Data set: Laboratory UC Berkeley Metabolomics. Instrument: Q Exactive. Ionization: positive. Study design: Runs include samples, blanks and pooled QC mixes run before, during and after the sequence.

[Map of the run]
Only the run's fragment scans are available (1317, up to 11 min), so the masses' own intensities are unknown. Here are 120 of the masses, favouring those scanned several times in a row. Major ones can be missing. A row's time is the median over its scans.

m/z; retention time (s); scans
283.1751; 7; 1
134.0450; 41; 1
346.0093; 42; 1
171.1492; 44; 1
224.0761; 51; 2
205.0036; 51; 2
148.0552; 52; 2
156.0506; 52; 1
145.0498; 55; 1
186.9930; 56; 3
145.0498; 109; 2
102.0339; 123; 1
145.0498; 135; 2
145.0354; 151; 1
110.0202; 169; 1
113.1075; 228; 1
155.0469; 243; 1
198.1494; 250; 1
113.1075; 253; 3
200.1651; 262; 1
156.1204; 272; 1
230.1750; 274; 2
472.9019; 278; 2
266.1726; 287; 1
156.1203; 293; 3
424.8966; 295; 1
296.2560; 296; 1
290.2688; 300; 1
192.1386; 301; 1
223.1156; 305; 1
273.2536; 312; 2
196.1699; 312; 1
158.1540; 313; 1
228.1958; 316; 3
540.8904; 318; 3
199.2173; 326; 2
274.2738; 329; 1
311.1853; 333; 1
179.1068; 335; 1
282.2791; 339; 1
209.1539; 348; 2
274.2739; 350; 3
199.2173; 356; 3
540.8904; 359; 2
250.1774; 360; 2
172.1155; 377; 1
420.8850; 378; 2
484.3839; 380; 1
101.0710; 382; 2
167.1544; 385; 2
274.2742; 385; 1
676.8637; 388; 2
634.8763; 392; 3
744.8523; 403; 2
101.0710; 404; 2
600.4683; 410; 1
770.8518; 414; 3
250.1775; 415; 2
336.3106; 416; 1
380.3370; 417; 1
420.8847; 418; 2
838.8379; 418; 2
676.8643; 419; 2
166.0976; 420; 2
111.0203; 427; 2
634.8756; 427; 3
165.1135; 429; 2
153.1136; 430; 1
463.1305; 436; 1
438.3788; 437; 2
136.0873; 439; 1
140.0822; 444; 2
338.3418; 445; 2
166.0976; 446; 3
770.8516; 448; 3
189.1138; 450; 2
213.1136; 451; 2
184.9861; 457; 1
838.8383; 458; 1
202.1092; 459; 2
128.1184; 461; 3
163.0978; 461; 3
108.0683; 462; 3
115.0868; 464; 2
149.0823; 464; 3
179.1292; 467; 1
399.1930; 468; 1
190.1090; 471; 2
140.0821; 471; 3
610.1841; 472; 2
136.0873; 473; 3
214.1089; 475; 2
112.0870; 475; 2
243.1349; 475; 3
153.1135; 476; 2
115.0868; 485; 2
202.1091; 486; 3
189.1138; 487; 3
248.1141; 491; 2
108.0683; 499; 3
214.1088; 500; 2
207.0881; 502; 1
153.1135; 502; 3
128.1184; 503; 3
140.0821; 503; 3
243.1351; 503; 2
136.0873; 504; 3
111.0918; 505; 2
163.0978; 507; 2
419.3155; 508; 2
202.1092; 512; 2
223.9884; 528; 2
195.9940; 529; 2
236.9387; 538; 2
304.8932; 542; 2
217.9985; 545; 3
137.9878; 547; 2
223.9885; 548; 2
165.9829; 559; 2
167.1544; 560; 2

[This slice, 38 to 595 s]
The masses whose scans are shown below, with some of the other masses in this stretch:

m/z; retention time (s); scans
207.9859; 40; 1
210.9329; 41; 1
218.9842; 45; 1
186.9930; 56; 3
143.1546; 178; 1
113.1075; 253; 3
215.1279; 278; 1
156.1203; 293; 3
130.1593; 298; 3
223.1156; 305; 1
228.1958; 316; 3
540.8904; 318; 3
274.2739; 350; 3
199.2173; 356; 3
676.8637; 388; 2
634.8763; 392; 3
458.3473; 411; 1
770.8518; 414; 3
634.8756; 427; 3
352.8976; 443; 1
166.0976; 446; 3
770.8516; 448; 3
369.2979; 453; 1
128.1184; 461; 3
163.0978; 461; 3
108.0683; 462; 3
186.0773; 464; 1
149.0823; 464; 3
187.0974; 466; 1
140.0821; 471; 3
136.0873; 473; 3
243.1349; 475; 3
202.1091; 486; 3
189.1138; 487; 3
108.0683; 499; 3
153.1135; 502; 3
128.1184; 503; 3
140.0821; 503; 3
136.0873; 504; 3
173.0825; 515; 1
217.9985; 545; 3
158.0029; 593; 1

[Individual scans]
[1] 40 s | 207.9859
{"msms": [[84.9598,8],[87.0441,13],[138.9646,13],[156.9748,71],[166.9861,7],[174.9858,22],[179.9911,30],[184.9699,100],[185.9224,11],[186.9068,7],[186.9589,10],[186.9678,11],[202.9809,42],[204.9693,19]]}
Likely inorganic or metal-containing ion. (p = 0.80)

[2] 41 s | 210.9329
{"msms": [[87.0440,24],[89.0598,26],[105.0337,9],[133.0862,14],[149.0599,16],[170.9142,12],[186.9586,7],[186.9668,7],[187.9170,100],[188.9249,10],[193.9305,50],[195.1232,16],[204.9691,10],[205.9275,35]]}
Likely inorganic or metal-containing ion. A better scan would help confirm this. (p = 0.78)

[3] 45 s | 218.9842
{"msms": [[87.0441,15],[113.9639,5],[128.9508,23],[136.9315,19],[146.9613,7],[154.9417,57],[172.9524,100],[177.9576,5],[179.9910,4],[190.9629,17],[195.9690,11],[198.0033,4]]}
Likely inorganic or metal-containing ion. (p = 0.80)

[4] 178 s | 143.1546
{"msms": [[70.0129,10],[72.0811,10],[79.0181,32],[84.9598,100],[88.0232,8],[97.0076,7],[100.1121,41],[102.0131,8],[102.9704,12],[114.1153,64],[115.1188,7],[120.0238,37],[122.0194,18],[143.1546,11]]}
Ion C8H19N2+, likely [M+H]+ of C8H18N2; structure open. Some main peaks are unassigned, so the spectrum may be mixed.

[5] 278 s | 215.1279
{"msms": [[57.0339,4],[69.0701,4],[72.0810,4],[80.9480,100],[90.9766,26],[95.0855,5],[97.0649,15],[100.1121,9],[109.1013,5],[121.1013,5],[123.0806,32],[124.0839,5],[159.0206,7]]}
Ion C11H19O4+, likely [M+H]+ of C11H18O4; structure open. Some main peaks are unassigned, so the spectrum may be mixed.

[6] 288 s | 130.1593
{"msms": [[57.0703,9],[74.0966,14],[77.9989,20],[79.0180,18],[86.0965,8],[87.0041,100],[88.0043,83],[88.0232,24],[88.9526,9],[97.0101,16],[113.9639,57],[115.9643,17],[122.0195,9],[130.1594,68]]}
Tentative composition C8H20N+. The call may need more than this one scan. Some main peaks are unassigned, so the spectrum may be mixed.

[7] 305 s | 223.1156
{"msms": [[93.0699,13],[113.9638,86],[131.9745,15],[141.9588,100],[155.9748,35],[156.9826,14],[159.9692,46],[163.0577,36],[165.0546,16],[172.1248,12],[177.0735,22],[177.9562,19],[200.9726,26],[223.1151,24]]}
Tentative composition C13H19OS+. The call may need more than this one scan. Some main peaks are unassigned, so the spectrum may be mixed.

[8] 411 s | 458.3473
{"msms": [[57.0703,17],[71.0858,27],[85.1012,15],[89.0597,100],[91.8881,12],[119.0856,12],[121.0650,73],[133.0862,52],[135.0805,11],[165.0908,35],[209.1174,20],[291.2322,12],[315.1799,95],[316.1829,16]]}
Tentatively CCCCCCCCCc1ccc(OCCOCCOCCOCCOCCO)cc1 or a related isomer (C25H44O6, [M+NH4]+). (p = 0.51).
Ranked candidates for C25H44O6 [M+NH4]+: CCCCCCCCCc1ccc(OCCOCCOCCOCCOCCO)cc1: 16%; CCCCCCC(C)(C)c1ccc(OCCOCCOCCOCCOCCO)cc1: 13%; not listed: 71%
Fragment ions: 315.1799 C16H27O6+; 209.1174 C12H17O3+; 165.0908 C10H13O2+; 135.0805 C9H11O+; 121.0650 C8H9O+; 119.0856 C9H11+; 85.1012 C6H13+; 71.0858 C5H11+; 57.0703 C4H9+

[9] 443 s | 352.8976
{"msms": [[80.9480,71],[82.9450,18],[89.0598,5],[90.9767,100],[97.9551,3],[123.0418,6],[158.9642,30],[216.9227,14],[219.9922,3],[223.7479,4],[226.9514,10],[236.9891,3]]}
Likely inorganic or metal-containing ion. (p = 0.80)

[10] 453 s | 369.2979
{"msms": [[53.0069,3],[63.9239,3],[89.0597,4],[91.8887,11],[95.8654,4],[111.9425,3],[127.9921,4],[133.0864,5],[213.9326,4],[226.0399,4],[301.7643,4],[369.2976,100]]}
Composition C20H42NaO4+; not identified further. This ion alone may not settle the call.

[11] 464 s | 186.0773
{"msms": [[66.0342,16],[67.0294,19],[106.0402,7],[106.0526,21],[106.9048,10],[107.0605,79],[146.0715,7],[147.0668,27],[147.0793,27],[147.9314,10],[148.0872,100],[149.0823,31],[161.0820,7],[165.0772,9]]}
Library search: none. No confident formula. Fragments with one fitting formula: 107.0605 C6H7N2+, 106.0402 C5H4N3+, 67.0294 C3H3N2+, 66.0342 C4H4N+.

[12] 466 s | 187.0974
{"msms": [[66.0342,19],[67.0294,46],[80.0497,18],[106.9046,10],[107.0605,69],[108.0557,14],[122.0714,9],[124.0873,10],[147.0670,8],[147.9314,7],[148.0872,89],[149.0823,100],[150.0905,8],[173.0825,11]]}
Tentative composition C10H11N4+. (p = 0.56).
Fragment ions: 173.0825 C9H9N4+; 149.0823 C7H9N4+; 148.0872 C8H10N3+; 147.0670 C7H7N4+; 122.0714 C6H8N3+; 108.0557 C5H6N3+; 107.0605 C6H7N2+; 80.0497 C5H6N+; 67.0294 C3H3N2+; 66.0342 C4H4N+

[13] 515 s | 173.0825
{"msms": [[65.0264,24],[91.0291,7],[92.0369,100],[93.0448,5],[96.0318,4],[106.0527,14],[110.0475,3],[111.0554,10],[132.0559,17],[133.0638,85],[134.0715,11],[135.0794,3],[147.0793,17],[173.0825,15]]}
Tentative composition C9H9N4+. Possibly formed in the source. (p = 0.90).
Fragment ions: 173.0825 precursor; 147.0793 C8H9N3+•; 134.0715 C7H8N3+; 133.0638 C7H7N3+•; 132.0559 C7H6N3+; 106.0527 C6H6N2+•; 93.0448 C5H5N2+; 92.0369 C5H4N2+•; 91.0291 C5H3N2+; 65.0264 C4H3N+•

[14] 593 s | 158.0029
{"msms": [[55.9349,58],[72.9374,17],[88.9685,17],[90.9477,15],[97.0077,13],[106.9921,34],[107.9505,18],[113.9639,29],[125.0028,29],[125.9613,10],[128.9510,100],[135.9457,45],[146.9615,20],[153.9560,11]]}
Likely inorganic or metal-containing ion. (p = 0.80)

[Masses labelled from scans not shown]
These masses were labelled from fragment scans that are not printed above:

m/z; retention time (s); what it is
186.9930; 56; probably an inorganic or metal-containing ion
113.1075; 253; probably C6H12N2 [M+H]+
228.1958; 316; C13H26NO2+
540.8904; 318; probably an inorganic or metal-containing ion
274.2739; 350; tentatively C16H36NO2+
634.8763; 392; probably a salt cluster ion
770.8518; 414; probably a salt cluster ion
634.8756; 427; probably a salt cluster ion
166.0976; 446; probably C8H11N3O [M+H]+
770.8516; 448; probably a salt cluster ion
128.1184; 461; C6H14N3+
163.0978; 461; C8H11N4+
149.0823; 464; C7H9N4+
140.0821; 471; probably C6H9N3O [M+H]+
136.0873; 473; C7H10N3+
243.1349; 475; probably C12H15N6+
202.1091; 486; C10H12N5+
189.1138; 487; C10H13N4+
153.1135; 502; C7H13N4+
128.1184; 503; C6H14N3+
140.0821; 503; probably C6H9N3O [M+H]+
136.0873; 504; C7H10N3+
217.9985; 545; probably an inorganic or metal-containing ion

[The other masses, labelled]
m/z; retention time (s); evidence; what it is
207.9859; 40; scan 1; probably an inorganic or metal-containing ion
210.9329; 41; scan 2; probably an inorganic or metal-containing ion
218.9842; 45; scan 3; probably an inorganic or metal-containing ion
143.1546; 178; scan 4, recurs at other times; probably C8H18N2 [M+H]+ (the spectrum may be mixed) (perhaps background, or a peak's tail)
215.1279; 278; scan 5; probably C11H18O4 [M+H]+ (the spectrum may be mixed)
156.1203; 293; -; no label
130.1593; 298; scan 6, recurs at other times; tentatively C8H20N+ (the spectrum may be mixed) (perhaps background, or a peak's tail)
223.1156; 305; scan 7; tentatively C13H19OS+ (the spectrum may be mixed)
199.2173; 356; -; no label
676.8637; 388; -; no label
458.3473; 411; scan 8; tentatively CCCCCCCCCc1ccc(OCCOCCOCCOCCOCCO)cc1 or an isomer, C25H44O6 [M+NH4]+, usually a lab contaminant
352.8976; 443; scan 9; probably an inorganic or metal-containing ion
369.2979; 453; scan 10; probably C20H42NaO4+
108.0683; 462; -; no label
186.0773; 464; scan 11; no label
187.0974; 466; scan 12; tentatively C10H11N4+
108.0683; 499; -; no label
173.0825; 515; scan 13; tentatively C9H9N4+
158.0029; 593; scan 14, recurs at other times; probably an inorganic or metal-containing ion (perhaps background, or a peak's tail)